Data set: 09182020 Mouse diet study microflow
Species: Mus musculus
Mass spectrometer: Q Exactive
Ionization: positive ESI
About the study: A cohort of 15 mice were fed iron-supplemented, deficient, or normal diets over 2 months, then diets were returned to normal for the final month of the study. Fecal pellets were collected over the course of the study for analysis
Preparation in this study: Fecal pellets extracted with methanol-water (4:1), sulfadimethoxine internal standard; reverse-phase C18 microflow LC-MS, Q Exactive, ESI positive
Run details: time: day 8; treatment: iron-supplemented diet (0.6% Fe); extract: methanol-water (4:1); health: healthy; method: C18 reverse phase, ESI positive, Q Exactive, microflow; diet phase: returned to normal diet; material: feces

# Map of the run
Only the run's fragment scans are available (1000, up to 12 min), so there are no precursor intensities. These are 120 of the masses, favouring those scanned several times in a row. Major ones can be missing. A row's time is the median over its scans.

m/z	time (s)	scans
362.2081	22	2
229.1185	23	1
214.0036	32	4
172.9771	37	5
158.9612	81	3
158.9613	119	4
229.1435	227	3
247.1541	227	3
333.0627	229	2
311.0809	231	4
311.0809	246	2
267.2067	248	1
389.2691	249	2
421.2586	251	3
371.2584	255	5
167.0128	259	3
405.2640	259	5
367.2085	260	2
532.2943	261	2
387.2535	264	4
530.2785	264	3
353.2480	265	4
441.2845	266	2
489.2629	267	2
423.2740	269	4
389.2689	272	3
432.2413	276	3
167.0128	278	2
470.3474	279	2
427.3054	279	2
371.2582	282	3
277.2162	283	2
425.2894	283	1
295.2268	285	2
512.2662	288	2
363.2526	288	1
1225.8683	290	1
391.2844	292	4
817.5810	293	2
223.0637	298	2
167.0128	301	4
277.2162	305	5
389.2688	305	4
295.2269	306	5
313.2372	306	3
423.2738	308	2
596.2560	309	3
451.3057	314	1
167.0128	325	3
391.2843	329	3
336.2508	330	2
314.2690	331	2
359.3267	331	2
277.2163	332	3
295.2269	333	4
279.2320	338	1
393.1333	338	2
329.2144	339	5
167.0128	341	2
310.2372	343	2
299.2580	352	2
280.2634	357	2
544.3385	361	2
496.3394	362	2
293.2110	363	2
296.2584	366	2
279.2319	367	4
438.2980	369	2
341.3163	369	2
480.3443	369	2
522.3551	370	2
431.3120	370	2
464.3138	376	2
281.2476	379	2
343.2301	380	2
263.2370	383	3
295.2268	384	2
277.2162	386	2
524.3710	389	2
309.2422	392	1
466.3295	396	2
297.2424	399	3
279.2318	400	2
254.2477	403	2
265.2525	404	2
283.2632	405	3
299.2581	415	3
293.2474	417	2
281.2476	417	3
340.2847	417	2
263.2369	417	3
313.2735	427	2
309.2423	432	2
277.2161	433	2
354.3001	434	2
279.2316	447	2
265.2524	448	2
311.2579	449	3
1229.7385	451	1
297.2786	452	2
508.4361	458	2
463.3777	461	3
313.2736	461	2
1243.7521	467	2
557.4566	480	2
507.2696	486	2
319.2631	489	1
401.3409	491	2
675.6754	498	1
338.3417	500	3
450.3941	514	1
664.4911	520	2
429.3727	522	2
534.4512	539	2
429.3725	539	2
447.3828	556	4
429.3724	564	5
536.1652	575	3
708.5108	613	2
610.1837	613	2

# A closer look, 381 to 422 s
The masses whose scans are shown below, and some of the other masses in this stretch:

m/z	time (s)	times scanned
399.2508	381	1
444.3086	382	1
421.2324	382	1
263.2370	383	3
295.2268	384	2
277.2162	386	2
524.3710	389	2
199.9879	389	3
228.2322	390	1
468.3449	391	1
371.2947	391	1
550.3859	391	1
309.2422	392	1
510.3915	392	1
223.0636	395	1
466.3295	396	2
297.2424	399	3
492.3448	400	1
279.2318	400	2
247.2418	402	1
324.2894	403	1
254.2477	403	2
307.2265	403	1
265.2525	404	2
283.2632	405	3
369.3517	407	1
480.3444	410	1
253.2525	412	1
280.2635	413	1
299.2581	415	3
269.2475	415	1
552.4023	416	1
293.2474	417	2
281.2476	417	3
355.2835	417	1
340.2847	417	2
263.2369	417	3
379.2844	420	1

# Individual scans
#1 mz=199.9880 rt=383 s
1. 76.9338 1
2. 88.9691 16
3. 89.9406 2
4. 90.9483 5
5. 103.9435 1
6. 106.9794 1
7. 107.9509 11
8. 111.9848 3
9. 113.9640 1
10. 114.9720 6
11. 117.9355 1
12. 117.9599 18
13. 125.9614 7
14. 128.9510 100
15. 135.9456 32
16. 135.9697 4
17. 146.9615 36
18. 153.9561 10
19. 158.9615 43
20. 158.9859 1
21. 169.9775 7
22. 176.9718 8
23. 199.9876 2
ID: Likely inorganic or metal-containing ion.

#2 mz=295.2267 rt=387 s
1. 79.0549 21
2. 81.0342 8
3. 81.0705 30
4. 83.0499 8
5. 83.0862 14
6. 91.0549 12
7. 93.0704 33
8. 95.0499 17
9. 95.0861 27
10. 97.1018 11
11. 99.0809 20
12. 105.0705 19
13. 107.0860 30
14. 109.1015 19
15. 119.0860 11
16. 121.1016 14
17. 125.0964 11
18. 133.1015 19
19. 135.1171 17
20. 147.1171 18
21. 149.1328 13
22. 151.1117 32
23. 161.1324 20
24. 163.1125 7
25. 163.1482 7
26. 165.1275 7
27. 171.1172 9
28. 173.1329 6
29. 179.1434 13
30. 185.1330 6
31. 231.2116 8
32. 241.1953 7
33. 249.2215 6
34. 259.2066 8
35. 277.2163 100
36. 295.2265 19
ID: Likely formula C18H30O3 ([M+H]+, ion C18H31O3+). Class: Fatty Acyls.
Peak formulas, by exact mass: 295.2265 C18H31O3+ (precursor) | 277.2163 C18H29O2+ (H2O lost) | 259.2066 C18H27O+ (2 H2O lost) | 249.2215 C17H29O+ (CH2O2 lost) | 241.1953 C18H25+ (3 H2O lost) | 231.2116 C17H27+ (CH2O2 + H2O lost) | 179.1434 C12H19O+ | 165.1275 C11H17O+ | 163.1482 C12H19+ | 163.1125 C11H15O+ | 161.1324 C12H17+ | 151.1117 C10H15O+ | 149.1328 C11H17+ | 147.1171 C11H15+ | 135.1171 C10H15+ | 133.1015 C10H13+ | 125.0964 C8H13O+ | 119.0860 C9H11+ | 109.1015 C8H13+ | 107.0860 C8H11+ | 105.0705 C8H9+ | 99.0809 C6H11O+ | 97.1018 C7H13+ | 95.0861 C7H11+ | 95.0499 C6H7O+ | 93.0704 C7H9+ | 91.0549 C7H7+ | 83.0862 C6H11+ | 83.0499 C5H7O+ | 81.0705 C6H9+ | 81.0342 C5H5O+ | 79.0549 C6H7+

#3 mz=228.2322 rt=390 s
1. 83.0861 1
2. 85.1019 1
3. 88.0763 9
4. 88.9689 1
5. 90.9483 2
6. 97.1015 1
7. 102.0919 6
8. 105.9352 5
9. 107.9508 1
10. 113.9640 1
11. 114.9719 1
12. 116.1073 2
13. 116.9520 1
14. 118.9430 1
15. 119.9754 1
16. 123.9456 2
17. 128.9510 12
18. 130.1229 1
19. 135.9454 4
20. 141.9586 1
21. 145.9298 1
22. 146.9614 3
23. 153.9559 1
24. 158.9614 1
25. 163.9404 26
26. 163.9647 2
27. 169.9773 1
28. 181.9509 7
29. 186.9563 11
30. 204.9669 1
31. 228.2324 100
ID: Best ion formula, uncertain: C14H30NO+.

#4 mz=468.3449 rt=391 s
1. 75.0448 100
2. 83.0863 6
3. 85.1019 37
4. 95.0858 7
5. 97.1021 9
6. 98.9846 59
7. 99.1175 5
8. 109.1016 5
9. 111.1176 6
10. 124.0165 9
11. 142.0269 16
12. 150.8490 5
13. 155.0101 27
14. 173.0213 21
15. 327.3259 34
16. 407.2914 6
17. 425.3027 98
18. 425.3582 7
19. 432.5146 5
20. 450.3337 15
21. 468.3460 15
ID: Tentatively the lipid LPE O-18:0 (C23H50NO6P, [M+H]+).
Peak formulas, by exact mass: 468.3460 C23H51NO6P+ (precursor) | 425.3027 C21H46O6P+ (C2H5N lost) | 327.3259 C21H43O2+ | 173.0213 C3H10O6P+ | 155.0101 C3H8O5P+ | 142.0269 C2H9NO4P+ | 124.0165 C2H7NO3P+ | 111.1176 C8H15+ | 109.1016 C8H13+ | 99.1175 C7H15+ | 98.9846 H4O4P+ | 97.1021 C7H13+ | 95.0858 C7H11+ | 85.1019 C6H13+ | 83.0863 C6H11+ | 75.0448 C3H7O2+

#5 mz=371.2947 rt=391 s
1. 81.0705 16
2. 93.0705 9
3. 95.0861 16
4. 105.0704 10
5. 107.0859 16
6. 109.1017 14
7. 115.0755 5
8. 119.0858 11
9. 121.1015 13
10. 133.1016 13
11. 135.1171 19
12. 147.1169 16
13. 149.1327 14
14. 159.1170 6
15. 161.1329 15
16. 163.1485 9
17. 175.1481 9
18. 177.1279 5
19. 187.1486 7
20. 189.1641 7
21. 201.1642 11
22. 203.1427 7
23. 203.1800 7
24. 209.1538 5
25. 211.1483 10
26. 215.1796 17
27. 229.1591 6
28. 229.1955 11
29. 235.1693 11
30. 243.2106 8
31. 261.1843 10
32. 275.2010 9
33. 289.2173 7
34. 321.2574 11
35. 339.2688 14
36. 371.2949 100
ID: Likely Methyl Deoxycholate, COC(=O)CCC(C)C1CCC2C3CCC4CC(O)CCC4(C)C3CC(O)C12C or a close isomer (C25H42O4, [M+H-2H2O]+).
Peak formulas, by exact mass: 371.2949 C25H39O2+ (precursor) | 339.2688 C24H35O+ (CH4O lost) | 289.2173 C19H29O2+ (C6H10 lost) | 275.2010 C18H27O2+ (C7H12 lost) | 243.2106 C18H27+ | 235.1693 C15H23O2+ | 229.1955 C17H25+ | 229.1591 C16H21O+ | 215.1796 C16H23+ | 211.1483 C16H19+ | 209.1538 C13H21O2+ | 203.1800 C15H23+ | 203.1427 C14H19O+ | 201.1642 C15H21+ | 189.1641 C14H21+ | 187.1486 C14H19+ | 177.1279 C12H17O+ | 175.1481 C13H19+ | 163.1485 C12H19+ | 161.1329 C12H17+ | 159.1170 C12H15+ | 149.1327 C11H17+ | 147.1169 C11H15+ | 135.1171 C10H15+ | 133.1016 C10H13+ | 119.0858 C9H11+ | 115.0755 C6H11O2+ | 109.1017 C8H13+ | 107.0859 C8H11+ | 105.0704 C8H9+ | 95.0861 C7H11+ | 93.0705 C7H9+ | 81.0705 C6H9+
Possible structures (probability): Methyl Deoxycholate, COC(=O)CCC(C)C1CCC2C3CCC4CC(O)CCC4(C)C3CC(O)C12C as [M+H-2H2O]+ 48% | COC(=O)CCC(C)C1CCC2C3C(O)CC4CC(O)CCC4(C)C3CCC12C as [M+H-2H2O]+ 6% | COC(=O)CCC(C)C1CCC2C3CCC4C=CCCC4(C)C3CC(O)C12C as [M+H-H2O]+ 5% | COC(=O)CCC(C)C1CCC2C3CCC4CC(O)CCC4(C)C3C(O)CC12C as [M+H-2H2O]+ 5% | CC(CCC(=O)O)C1(C)CCC2C3C(O)CC4CC(O)CCC4(C)C3CCC21C as [M+H-2H2O]+ 3% | none of these 33%

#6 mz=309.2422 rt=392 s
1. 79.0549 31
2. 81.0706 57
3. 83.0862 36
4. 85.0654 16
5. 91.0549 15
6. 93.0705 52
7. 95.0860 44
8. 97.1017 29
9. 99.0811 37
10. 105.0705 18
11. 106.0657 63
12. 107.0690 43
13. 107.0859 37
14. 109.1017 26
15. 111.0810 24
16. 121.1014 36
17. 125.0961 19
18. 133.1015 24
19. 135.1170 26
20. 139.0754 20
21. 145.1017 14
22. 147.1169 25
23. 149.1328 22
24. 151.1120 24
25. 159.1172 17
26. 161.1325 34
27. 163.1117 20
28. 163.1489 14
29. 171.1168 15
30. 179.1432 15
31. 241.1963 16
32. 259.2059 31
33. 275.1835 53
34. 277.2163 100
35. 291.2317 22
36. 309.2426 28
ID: Likely formula C19H32O3 ([M+H]+, ion C19H33O3+).
Peak formulas, by exact mass: 309.2426 C19H33O3+ (precursor) | 277.2163 C18H29O2+ (CH4O lost) | 259.2059 C18H27O+ | 241.1963 C18H25+ | 179.1432 C12H19O+ | 163.1489 C12H19+ | 163.1117 C11H15O+ | 161.1325 C12H17+ | 159.1172 C12H15+ | 151.1120 C10H15O+ | 149.1328 C11H17+ | 147.1169 C11H15+ | 145.1017 C11H13+ | 139.0754 C8H11O2+ | 135.1170 C10H15+ | 133.1015 C10H13+ | 125.0961 C8H13O+ | 111.0810 C7H11O+ | 109.1017 C8H13+ | 107.0859 C8H11+ | 105.0705 C8H9+ | 99.0811 C6H11O+ | 97.1017 C7H13+ | 95.0860 C7H11+ | 93.0705 C7H9+ | 91.0549 C7H7+ | 85.0654 C5H9O+ | 83.0862 C6H11+ | 81.0706 C6H9+ | 79.0549 C6H7+

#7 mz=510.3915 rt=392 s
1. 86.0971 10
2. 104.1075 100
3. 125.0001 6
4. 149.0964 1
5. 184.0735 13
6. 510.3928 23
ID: Likely the lipid LPC O-18:0 (C26H56NO6P, [M+H]+).
Peak formulas, by exact mass: 510.3928 C26H57NO6P+ (precursor) | 184.0735 C5H15NO4P+ | 125.0001 C2H6O4P+ | 104.1075 C5H14NO+ | 86.0971 C5H12N+

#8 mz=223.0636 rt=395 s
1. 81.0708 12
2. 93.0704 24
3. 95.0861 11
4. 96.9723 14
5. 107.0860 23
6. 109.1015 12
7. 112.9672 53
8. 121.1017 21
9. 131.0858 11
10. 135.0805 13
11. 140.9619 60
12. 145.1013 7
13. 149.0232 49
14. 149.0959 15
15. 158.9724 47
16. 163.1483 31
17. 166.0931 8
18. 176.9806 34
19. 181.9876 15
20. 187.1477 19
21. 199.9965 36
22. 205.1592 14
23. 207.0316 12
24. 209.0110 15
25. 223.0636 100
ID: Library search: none. Formula: undetermined. Low-mass fragments fit 135.0805 C9H11O+, 131.0858 C10H11+, 107.0860 C8H11+, 95.0861 C7H11+, 93.0704 C7H9+.

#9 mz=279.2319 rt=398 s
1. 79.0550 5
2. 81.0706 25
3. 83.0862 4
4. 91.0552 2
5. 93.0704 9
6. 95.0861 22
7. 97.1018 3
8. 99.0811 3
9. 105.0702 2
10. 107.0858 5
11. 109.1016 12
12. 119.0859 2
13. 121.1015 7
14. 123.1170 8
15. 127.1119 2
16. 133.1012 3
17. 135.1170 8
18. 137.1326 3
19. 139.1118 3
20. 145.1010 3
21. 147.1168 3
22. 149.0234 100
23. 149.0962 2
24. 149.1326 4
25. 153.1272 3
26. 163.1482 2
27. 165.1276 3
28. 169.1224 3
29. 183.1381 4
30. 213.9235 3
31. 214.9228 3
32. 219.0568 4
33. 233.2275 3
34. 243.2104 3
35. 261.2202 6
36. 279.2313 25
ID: The ion is C18H31O2+.

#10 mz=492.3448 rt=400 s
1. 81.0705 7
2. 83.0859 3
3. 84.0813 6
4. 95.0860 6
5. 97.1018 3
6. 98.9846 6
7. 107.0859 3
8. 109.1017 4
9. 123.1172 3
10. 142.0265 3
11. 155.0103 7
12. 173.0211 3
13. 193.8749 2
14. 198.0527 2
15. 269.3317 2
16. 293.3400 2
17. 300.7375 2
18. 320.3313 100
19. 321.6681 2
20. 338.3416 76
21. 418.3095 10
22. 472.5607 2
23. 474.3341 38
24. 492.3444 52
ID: [M+H]+ of LPE O-20:2, C25H50NO6P.

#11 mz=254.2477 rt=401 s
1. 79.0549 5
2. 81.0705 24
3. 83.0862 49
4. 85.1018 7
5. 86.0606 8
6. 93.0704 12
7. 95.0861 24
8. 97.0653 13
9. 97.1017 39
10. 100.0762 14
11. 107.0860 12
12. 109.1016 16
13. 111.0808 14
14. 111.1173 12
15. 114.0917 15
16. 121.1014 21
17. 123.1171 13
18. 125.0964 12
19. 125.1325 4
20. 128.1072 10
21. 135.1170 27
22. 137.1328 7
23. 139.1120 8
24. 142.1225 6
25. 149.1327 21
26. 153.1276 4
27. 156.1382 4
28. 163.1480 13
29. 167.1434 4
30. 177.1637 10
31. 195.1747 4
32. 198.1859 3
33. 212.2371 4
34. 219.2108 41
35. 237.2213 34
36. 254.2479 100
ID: Likely formula C16H31NO ([M+H]+, ion C16H32NO+).
Peak formulas, by exact mass: 254.2479 C16H32NO+ (precursor) | 237.2213 C16H29O+ (NH3 lost) | 219.2108 C16H27+ (H2O + NH3 lost) | 212.2371 C14H30N+ (C2H2O lost) | 198.1859 C12H24NO+ (C4H8 lost) | 195.1747 C13H23O+ (C3H9N lost) | 177.1637 C13H21+ | 167.1434 C11H19O+ (C5H13N lost) | 156.1382 C9H18NO+ (C7H14 lost) | 153.1276 C10H17O+ | 142.1225 C8H16NO+ | 139.1120 C9H15O+ | 137.1328 C10H17+ | 135.1170 C10H15+ | 128.1072 C7H14NO+ | 125.1325 C9H17+ | 125.0964 C8H13O+ | 123.1171 C9H15+ | 114.0917 C6H12NO+ | 111.1173 C8H15+ | 111.0808 C7H11O+ | 109.1016 C8H13+ | 107.0860 C8H11+ | 100.0762 C5H10NO+ | 97.1017 C7H13+ | 97.0653 C6H9O+ | 95.0861 C7H11+ | 93.0704 C7H9+ | 86.0606 C4H8NO+ | 85.1018 C6H13+ | 83.0862 C6H11+ | 81.0705 C6H9+ | 79.0549 C6H7+

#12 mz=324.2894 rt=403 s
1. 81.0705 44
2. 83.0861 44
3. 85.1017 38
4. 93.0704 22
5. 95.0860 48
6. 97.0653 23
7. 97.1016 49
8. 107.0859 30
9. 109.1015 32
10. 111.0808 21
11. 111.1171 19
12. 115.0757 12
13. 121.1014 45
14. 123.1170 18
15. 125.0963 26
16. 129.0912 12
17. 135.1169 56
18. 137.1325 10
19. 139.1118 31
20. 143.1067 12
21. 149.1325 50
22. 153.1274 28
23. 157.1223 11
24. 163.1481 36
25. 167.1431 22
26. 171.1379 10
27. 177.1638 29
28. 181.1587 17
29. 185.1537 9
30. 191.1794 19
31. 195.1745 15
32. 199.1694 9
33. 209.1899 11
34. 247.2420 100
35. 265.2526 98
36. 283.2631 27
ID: Best ion formula, uncertain: C20H38NO2+.
Peak formulas, by exact mass: 283.2631 C18H35O2+ (C2H3N lost) | 265.2526 C18H33O+ (C2H5NO lost) | 247.2420 C18H31+ (C2H7NO2 lost) | 209.1899 C14H25O+ | 199.1694 C12H23O2+ | 195.1745 C13H23O+ | 191.1794 C14H23+ | 185.1537 C11H21O2+ | 181.1587 C12H21O+ | 177.1638 C13H21+ | 171.1379 C10H19O2+ | 167.1431 C11H19O+ | 163.1481 C12H19+ | 157.1223 C9H17O2+ | 153.1274 C10H17O+ | 149.1325 C11H17+ | 143.1067 C8H15O2+ | 139.1118 C9H15O+ | 137.1325 C10H17+ | 135.1169 C10H15+ | 129.0912 C7H13O2+ | 125.0963 C8H13O+ | 123.1170 C9H15+ | 115.0757 C6H11O2+ | 111.1171 C8H15+ | 111.0808 C7H11O+ | 109.1015 C8H13+ | 107.0859 C8H11+ | 97.1016 C7H13+ | 97.0653 C6H9O+ | 95.0860 C7H11+ | 93.0704 C7H9+ | 85.1017 C6H13+ | 83.0861 C6H11+ | 81.0705 C6H9+

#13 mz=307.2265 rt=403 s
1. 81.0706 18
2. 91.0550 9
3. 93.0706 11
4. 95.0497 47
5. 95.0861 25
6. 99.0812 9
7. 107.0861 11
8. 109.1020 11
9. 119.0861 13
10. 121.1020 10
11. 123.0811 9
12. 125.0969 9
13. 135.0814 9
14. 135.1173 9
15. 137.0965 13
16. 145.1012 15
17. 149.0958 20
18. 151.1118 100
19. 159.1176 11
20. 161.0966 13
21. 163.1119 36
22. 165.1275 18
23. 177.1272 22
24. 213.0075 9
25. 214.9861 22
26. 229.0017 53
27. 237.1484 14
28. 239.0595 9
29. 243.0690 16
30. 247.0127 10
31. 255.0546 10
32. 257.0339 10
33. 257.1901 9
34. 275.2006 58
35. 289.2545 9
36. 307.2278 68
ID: Likely formula C19H30O3 ([M+H]+, ion C19H31O3+).
Peak formulas, by exact mass: 307.2278 C19H31O3+ (precursor) | 275.2006 C18H27O2+ (CH4O lost) | 257.1901 C18H25O+ | 237.1484 C14H21O3+ (C5H10 lost) | 177.1272 C12H17O+ | 165.1275 C11H17O+ | 163.1119 C11H15O+ | 161.0966 C11H13O+ | 159.1176 C12H15+ | 151.1118 C10H15O+ | 149.0958 C10H13O+ | 145.1012 C11H13+ | 137.0965 C9H13O+ | 135.1173 C10H15+ | 135.0814 C9H11O+ | 125.0969 C8H13O+ | 123.0811 C8H11O+ | 119.0861 C9H11+ | 109.1020 C8H13+ | 107.0861 C8H11+ | 99.0812 C6H11O+ | 95.0861 C7H11+ | 95.0497 C6H7O+ | 93.0706 C7H9+ | 91.0550 C7H7+ | 81.0706 C6H9+
Possible structures for C19H30O3 [M+H]+ (probability): CCC=CCC1C(=O)C=CC1CCCCCCCC(=O)OC 14% | methyl 9-(5-pentylfuran-2-yl)non-8-enoate, CCCCCc1ccc(C=CCCCCCCC(=O)OC)o1 8% | none of these 78%

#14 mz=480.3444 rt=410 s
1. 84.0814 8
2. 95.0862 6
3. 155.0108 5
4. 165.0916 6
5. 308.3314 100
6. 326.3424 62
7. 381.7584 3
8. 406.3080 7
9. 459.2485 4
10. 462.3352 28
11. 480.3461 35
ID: Likely the lipid LPE O-19:1 (C24H50NO6P, [M+H]+).
Peak formulas, by exact mass: 480.3461 C24H51NO6P+ (precursor) | 462.3352 C24H49NO5P+ (H2O lost) | 326.3424 C21H44NO+ | 308.3314 C21H42N+ | 165.0916 C10H13O2+ | 155.0108 C3H8O5P+ | 95.0862 C7H11+ | 84.0814 C5H10N+

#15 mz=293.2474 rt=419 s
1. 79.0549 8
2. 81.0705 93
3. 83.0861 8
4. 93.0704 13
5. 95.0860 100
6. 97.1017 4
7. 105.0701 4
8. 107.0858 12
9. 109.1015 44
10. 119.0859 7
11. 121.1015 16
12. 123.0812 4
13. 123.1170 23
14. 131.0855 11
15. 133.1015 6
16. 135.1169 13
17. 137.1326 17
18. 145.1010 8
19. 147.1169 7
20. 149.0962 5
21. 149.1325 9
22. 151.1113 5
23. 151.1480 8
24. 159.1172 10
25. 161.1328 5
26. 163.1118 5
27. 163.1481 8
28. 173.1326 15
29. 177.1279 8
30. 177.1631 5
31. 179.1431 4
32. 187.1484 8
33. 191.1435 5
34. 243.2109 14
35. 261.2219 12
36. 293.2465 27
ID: Tentatively the lipid FA 18:3 methyl ester (C19H32O2, [M+H]+).
Peak formulas, by exact mass: 293.2465 C19H33O2+ (precursor) | 261.2219 C18H29O+ (CH4O lost) | 243.2109 C18H27+ | 191.1435 C13H19O+ | 177.1279 C12H17O+ | 163.1481 C12H19+ | 163.1118 C11H15O+ | 161.1328 C12H17+ | 159.1172 C12H15+ | 151.1480 C11H19+ | 151.1113 C10H15O+ | 149.1325 C11H17+ | 149.0962 C10H13O+ | 147.1169 C11H15+ | 145.1010 C11H13+ | 137.1326 C10H17+ | 135.1169 C10H15+ | 133.1015 C10H13+ | 131.0855 C10H11+ | 123.1170 C9H15+ | 123.0812 C8H11O+ | 119.0859 C9H11+ | 109.1015 C8H13+ | 107.0858 C8H11+ | 105.0701 C8H9+ | 97.1017 C7H13+ | 95.0860 C7H11+ | 93.0704 C7H9+ | 83.0861 C6H11+ | 81.0705 C6H9+ | 79.0549 C6H7+

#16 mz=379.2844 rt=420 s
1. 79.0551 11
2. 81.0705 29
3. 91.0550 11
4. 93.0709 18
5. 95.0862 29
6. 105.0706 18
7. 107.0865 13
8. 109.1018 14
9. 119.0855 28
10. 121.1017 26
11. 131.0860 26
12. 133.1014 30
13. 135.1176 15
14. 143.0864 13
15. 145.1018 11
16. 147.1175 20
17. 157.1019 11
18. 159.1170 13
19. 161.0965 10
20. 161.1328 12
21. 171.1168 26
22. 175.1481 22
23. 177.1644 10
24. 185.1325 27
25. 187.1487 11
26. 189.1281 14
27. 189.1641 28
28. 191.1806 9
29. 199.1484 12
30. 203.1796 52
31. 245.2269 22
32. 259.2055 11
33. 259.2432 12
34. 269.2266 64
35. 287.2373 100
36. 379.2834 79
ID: Likely formula C23H38O4 ([M+H]+, ion C23H39O4+).
Peak formulas, by exact mass: 379.2834 C23H39O4+ (precursor) | 287.2373 C20H31O+ (C3H8O3 lost) | 269.2266 C20H29+ | 259.2432 C19H31+ | 259.2055 C18H27O+ | 245.2269 C18H29+ | 203.1796 C15H23+ | 199.1484 C15H19+ | 191.1806 C14H23+ | 189.1641 C14H21+ | 189.1281 C13H17O+ | 187.1487 C14H19+ | 185.1325 C14H17+ | 177.1644 C13H21+ | 175.1481 C13H19+ | 171.1168 C13H15+ | 161.1328 C12H17+ | 161.0965 C11H13O+ | 159.1170 C12H15+ | 157.1019 C12H13+ | 147.1175 C11H15+ | 145.1018 C11H13+ | 143.0864 C11H11+ | 135.1176 C10H15+ | 133.1014 C10H13+ | 131.0860 C10H11+ | 119.0855 C9H11+ | 109.1018 C8H13+ | 107.0865 C8H11+ | 105.0706 C8H9+ | 95.0862 C7H11+ | 93.0709 C7H9+ | 91.0550 C7H7+ | 81.0705 C6H9+ | 79.0551 C6H7+

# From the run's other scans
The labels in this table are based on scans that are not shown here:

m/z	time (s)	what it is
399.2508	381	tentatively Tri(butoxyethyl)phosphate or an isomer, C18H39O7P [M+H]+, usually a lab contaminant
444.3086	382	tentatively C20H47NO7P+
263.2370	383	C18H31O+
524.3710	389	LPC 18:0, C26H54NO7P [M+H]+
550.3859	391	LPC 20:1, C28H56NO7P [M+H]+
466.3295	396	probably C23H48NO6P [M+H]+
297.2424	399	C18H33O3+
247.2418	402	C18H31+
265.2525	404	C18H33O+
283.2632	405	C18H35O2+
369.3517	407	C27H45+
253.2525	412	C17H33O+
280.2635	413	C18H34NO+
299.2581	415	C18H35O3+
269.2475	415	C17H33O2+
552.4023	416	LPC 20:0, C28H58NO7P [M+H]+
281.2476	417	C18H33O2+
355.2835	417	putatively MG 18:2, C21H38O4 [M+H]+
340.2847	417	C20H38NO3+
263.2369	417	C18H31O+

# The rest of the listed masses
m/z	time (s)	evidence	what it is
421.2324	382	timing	probably [M+Na]+ of the molecule that gives 399.2508 (tentatively Tri(butoxyethyl)phosphate or an isomer), usually a lab contaminant
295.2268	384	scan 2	probably C18H30O3 [M+H]+
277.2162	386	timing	probably [M+H-H2O]+ of the molecule that gives 295.2268 (C18H30O3)
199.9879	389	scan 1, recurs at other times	probably an inorganic or metal-containing ion (perhaps background, or a peak's tail)
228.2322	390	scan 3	tentatively C14H30NO+
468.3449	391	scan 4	tentatively LPE O-18:0, C23H50NO6P [M+H]+
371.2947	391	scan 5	likely Methyl Deoxycholate or an isomer, C25H42O4 [M+H-2H2O]+
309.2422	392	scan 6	probably C19H32O3 [M+H]+
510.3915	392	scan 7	likely LPC O-18:0, C26H56NO6P [M+H]+
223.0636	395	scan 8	unknown
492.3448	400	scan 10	likely LPE O-20:2, C25H50NO6P [M+H]+
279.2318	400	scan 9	probably C18H31O2+
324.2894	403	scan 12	tentatively C20H38NO2+
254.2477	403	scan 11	probably C16H31NO [M+H]+
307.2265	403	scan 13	probably C19H30O3 [M+H]+
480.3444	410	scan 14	likely LPE O-19:1, C24H50NO6P [M+H]+
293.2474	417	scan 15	tentatively FA 18:3 methyl ester, C19H32O2 [M+H]+
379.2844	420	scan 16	probably C23H38O4 [M+H]+

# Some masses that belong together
- At 381 s, 2 masses probably come from one molecule, tentatively Tri(butoxyethyl)phosphate or an isomer (C18H39O7P), usually a lab contaminant: 399.2508 [M+H]+ and 421.2324 [M+Na]+.
- At 384 s, 2 masses probably come from one molecule, C18H30O3: 295.2268 [M+H]+ and 277.2162 [M+H-H2O]+.